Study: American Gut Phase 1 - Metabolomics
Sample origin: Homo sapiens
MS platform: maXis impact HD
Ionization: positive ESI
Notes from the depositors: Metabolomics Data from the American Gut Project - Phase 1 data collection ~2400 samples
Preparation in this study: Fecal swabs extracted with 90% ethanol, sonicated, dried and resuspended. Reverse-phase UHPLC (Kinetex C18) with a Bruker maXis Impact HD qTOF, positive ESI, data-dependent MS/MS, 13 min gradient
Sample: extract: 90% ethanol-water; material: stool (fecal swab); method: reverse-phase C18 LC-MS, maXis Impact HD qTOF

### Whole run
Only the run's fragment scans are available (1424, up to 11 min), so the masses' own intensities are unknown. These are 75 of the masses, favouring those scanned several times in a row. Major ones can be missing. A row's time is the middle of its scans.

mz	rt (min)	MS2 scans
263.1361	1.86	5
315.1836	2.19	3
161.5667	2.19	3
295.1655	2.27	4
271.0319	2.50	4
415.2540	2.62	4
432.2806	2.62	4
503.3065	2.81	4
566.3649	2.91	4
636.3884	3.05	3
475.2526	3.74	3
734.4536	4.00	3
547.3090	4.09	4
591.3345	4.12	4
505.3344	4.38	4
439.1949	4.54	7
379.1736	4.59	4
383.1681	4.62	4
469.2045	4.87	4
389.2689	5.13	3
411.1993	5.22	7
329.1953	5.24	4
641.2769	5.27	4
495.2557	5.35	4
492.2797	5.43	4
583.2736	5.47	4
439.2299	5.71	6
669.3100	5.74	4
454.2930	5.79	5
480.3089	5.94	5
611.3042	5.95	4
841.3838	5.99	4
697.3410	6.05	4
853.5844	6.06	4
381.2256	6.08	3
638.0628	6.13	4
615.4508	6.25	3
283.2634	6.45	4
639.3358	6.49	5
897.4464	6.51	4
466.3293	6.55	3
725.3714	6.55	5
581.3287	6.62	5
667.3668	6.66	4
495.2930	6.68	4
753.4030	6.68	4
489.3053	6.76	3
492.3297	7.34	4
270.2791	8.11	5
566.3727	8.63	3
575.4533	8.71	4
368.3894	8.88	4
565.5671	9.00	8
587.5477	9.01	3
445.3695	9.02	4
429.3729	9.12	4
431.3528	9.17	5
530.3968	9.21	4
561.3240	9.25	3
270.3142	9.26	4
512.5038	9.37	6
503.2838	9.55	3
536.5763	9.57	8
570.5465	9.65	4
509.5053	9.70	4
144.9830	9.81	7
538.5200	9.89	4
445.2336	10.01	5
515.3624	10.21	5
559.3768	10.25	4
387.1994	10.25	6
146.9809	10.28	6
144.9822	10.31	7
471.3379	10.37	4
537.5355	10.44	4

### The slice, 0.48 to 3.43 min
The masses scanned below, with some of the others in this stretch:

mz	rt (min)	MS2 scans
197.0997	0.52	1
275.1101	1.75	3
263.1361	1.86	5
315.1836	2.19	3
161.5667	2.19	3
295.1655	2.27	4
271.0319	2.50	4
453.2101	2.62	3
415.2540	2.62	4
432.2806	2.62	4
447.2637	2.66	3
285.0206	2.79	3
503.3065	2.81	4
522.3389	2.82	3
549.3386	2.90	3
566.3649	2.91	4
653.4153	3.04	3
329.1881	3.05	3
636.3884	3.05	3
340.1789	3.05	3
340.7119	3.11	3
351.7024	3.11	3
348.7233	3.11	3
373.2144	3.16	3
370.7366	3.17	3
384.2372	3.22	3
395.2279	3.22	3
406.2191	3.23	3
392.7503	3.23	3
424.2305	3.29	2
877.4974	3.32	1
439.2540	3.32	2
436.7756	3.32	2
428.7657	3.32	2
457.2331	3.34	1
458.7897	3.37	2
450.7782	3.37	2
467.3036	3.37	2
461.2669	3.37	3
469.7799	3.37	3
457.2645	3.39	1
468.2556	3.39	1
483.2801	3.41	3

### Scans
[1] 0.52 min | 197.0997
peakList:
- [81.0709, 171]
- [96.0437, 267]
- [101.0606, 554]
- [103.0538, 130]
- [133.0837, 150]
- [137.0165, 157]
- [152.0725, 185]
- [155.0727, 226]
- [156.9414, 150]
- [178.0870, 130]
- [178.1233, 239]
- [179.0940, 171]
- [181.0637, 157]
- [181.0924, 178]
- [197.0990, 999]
Mass differences fit CH2O2 + H2O to 133.0837. No formula scored well. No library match.

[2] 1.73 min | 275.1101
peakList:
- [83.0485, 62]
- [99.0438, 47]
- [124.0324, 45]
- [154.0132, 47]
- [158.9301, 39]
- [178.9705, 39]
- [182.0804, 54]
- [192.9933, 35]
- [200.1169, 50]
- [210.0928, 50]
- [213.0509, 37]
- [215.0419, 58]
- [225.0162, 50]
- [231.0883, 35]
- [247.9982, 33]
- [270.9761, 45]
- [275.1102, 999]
Best ion formula, uncertain: C10H20NaO7+. This ion alone may not settle the call.

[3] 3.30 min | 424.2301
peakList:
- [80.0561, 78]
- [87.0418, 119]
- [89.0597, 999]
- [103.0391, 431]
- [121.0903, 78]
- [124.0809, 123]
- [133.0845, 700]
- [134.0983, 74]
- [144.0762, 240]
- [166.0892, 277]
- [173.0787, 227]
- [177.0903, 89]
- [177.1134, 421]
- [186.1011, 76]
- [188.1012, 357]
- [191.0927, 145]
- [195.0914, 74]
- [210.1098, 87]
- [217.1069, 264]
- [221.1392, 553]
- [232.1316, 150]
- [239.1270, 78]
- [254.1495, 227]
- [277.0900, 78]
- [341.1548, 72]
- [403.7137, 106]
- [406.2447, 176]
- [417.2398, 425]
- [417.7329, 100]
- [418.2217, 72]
Best ion formula, uncertain: C22H34NO7+. This scan alone may not settle the call.
Peak formulas, by exact mass: 254.1495: C14H22O4+•; 239.1270: C13H19O4+; 232.1316: C14H18NO2+; 221.1392: C10H21O5+; 217.1069: C10H17O5+; 191.0927: C11H13NO2+•; 177.1134: C11H15NO+•; 177.0903: C11H13O2+; 103.0391: C4H7O3+; 89.0597: C4H9O2+

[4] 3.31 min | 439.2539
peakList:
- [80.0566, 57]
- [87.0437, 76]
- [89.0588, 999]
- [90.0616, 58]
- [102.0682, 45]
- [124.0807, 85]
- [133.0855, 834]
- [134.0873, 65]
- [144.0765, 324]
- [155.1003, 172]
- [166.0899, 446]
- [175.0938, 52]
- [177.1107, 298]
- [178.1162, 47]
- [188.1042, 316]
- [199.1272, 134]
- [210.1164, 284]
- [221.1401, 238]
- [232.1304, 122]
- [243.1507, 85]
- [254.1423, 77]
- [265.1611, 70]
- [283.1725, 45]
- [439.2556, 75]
Best ion formula, uncertain: C20H39O10+. This ion alone may not settle the call.
Peak formulas, by exact mass: 439.2556: precursor; 177.1107: C8H17O4+; 133.0855: C6H13O3+; 89.0588: C4H9O2+; 87.0437: C4H7O2+

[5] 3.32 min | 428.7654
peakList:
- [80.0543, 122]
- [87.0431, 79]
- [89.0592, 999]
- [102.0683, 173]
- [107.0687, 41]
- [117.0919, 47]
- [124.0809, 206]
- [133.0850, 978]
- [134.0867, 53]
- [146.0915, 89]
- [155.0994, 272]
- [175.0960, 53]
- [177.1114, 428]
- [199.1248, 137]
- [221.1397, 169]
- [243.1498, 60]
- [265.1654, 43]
Low-mass fragments fit 146.0915 C5H12N3O2+, 89.0592 C4H9O2+, 87.0431 C4H7O2+. No formula scored well. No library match.

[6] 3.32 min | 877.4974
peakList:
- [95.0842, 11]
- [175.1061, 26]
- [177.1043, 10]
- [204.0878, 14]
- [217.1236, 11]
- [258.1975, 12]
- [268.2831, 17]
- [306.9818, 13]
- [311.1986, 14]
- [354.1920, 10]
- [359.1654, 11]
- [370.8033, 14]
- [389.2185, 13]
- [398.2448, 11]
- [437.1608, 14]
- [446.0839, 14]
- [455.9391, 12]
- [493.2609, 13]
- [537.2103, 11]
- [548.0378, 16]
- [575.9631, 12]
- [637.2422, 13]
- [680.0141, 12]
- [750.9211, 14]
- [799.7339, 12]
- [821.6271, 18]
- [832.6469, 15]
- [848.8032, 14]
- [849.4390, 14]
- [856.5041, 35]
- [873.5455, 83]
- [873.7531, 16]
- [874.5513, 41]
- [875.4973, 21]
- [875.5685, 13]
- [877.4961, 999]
Best ion formula, uncertain: C38H78NaO20+. This ion alone may not settle the call.

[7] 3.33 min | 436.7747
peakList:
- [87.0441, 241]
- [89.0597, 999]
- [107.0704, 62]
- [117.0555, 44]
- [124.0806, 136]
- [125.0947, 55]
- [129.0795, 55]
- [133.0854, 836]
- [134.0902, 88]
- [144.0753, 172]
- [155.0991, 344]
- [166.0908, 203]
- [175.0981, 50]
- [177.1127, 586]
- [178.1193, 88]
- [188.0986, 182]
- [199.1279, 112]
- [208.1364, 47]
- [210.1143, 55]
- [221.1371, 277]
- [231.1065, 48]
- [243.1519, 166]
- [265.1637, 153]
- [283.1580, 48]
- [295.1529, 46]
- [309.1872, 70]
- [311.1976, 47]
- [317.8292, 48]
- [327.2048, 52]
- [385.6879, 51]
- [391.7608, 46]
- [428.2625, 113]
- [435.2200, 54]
Low-mass fragments fit 107.0704 C4H11O3+, 89.0597 C4H9O2+, 87.0441 C4H7O2+. No formula scored well. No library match.

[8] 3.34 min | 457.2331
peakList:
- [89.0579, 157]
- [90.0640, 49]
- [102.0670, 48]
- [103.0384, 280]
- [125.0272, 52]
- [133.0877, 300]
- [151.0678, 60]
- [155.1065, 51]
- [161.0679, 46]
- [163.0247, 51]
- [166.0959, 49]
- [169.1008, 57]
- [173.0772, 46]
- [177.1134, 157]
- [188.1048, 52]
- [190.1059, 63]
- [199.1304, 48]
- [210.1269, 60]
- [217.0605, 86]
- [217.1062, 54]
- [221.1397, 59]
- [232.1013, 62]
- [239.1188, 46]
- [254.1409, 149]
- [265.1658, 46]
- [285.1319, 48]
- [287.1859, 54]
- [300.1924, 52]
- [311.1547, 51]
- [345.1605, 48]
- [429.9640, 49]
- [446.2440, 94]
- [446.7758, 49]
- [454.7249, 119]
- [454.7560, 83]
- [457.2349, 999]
Low-mass fragments fit 169.1008 C13H13+, 103.0384 C4H7O3+. No formula scored well. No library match.

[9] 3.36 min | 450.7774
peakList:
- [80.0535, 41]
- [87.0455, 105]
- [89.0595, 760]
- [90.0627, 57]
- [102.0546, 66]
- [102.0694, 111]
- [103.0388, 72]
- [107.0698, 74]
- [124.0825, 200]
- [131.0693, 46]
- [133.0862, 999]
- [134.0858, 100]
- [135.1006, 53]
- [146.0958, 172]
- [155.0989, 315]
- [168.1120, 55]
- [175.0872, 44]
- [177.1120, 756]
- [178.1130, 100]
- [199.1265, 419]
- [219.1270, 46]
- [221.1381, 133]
Low-mass fragments fit 146.0958 C10H12N+, 135.1006 C6H15O3+, 133.0862 C6H13O3+, 107.0698 C4H11O3+, 103.0388 C4H7O3+, 102.0546 C4H8NO2+, 89.0595 C4H9O2+. No formula scored well. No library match.

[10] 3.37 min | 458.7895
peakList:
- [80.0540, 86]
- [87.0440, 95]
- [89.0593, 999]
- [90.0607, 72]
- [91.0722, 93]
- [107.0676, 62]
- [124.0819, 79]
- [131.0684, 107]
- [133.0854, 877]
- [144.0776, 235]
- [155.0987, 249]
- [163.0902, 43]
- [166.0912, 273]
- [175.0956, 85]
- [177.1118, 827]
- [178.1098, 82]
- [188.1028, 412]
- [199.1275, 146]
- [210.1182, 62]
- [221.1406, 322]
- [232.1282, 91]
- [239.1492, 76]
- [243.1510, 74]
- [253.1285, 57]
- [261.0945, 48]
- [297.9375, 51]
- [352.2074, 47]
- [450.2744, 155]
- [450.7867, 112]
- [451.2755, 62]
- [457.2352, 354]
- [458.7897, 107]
Low-mass fragments fit 89.0593 C4H9O2+, 87.0440 C4H7O2+. No formula scored well. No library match.

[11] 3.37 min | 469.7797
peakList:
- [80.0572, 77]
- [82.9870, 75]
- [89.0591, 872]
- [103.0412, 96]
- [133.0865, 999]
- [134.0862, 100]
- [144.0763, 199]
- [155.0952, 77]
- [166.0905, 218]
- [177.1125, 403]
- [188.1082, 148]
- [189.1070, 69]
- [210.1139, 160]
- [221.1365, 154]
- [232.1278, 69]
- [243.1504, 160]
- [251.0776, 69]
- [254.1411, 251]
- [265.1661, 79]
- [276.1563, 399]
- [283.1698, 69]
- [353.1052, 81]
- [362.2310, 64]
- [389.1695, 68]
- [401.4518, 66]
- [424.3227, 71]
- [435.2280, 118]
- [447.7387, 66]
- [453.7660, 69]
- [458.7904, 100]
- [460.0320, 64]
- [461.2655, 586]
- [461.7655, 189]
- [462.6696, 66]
Low-mass fragments fit 133.0865 C6H13O3+, 89.0591 C4H9O2+. No formula scored well. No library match.

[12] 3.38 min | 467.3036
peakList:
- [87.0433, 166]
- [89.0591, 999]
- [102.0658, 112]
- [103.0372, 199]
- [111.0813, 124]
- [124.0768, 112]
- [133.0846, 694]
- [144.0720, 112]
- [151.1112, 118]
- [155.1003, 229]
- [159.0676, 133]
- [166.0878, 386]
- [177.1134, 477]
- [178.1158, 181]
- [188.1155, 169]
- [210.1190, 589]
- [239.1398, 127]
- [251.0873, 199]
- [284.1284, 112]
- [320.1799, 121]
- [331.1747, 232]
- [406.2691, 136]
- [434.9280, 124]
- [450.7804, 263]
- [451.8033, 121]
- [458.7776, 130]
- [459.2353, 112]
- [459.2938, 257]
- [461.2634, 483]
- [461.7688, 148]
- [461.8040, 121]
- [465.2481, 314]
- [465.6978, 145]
Best ion formula, uncertain: C26H43O7+. This scan alone may not settle the call. Much of the strong signal is not assigned to this ion.

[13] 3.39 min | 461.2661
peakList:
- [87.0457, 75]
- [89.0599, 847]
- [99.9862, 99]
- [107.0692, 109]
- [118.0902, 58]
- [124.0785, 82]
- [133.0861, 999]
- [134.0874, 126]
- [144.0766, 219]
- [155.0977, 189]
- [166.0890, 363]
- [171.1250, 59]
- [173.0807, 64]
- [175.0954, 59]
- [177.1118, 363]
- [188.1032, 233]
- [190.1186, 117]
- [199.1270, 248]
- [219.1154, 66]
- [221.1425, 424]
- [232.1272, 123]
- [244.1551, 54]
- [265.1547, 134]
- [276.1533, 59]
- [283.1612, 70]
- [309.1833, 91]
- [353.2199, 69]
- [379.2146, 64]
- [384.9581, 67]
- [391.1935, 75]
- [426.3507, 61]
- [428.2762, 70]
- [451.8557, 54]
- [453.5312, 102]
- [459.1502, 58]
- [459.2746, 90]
Low-mass fragments fit 133.0861 C6H13O3+, 107.0692 C4H11O3+, 89.0599 C4H9O2+. No formula scored well. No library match.

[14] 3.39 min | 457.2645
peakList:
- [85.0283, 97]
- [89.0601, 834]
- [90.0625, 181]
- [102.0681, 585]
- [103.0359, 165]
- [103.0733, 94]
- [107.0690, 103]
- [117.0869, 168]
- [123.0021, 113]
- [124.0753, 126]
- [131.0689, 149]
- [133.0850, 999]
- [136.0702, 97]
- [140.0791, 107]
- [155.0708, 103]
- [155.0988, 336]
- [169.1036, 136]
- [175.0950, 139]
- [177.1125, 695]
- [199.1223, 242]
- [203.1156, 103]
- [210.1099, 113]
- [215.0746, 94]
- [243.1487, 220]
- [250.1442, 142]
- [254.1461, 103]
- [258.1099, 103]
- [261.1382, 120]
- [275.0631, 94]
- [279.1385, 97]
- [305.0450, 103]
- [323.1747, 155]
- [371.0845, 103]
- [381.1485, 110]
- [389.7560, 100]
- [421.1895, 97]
Ion formula C20H41O11+; adduct and structure open. This scan alone may not settle the call.

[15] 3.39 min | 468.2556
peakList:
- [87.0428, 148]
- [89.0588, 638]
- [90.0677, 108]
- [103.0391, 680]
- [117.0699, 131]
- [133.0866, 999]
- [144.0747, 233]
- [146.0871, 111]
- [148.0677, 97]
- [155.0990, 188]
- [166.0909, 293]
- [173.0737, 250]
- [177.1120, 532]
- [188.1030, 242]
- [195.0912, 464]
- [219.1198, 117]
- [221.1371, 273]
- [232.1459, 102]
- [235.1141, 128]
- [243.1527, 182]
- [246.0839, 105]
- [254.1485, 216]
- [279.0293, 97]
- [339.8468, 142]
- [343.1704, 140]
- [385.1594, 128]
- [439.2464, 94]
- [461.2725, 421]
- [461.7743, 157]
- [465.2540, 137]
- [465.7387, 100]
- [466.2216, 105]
Low-mass fragments fit 133.0866 C6H13O3+, 117.0699 C9H9+, 103.0391 C4H7O3+, 89.0588 C4H9O2+. No formula scored well. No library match.

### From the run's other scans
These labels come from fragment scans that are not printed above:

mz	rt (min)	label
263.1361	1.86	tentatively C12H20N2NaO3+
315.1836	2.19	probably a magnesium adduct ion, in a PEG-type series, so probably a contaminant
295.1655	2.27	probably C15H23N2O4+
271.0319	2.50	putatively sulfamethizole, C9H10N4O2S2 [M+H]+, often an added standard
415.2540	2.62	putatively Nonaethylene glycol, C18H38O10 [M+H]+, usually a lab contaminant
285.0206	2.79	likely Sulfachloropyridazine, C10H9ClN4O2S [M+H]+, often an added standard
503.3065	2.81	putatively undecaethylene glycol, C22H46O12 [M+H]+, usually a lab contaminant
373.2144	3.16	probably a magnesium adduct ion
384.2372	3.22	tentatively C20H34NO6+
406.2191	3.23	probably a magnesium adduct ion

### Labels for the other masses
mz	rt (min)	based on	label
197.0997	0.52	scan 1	unknown
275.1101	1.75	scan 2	tentatively C10H20NaO7+
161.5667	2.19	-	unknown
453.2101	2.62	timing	probably [M+K]+ of the molecule that gives 415.2540 (putatively Nonaethylene glycol), usually a lab contaminant
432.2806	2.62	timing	probably [M+NH4]+ of the molecule that gives 415.2540 (putatively Nonaethylene glycol), usually a lab contaminant
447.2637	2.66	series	likely a PEG-type polymer or detergent, in a series with steps of C2H4O
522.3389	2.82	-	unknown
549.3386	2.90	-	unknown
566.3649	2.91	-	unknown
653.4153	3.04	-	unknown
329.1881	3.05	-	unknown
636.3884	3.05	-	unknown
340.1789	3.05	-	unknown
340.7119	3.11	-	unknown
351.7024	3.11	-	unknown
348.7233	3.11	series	likely a PEG-type polymer or detergent, in a series with steps of C2H4O
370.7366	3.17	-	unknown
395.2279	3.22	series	likely a PEG-type polymer or detergent, in a series with steps of C2H4O
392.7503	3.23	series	likely a PEG-type polymer or detergent, in a series with steps of C2H4O
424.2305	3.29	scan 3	tentatively C22H34NO7+
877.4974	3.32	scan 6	tentatively C38H78NaO20+
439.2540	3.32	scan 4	tentatively C20H39O10+, in a PEG-type series, so probably a contaminant
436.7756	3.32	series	likely a PEG-type polymer or detergent, in a series with steps of C2H4O
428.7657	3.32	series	likely a PEG-type polymer or detergent, in a series with steps of C2H4O
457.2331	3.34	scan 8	unknown
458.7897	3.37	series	likely a PEG-type polymer or detergent, in a series with steps of C2H4O
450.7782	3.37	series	likely a PEG-type polymer or detergent, in a series with steps of C2H4O
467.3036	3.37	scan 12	tentatively C26H43O7+ (the spectrum may be mixed)
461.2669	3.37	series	likely a PEG-type polymer or detergent, in a series with steps of C2H4O
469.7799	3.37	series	likely a PEG-type polymer or detergent, in a series with steps of C2H4O
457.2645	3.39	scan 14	probably C20H41O11+, in a PEG-type series, so probably a contaminant
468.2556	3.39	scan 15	unknown
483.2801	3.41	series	likely a PEG-type polymer or detergent, in a series with steps of C2H4O

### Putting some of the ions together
- At 2.62 min, 3 masses probably come from one molecule, putatively Nonaethylene glycol (C18H38O10), usually a lab contaminant: 415.2540 [M+H]+, 432.2806 [M+NH4]+ and 453.2101 [M+K]+.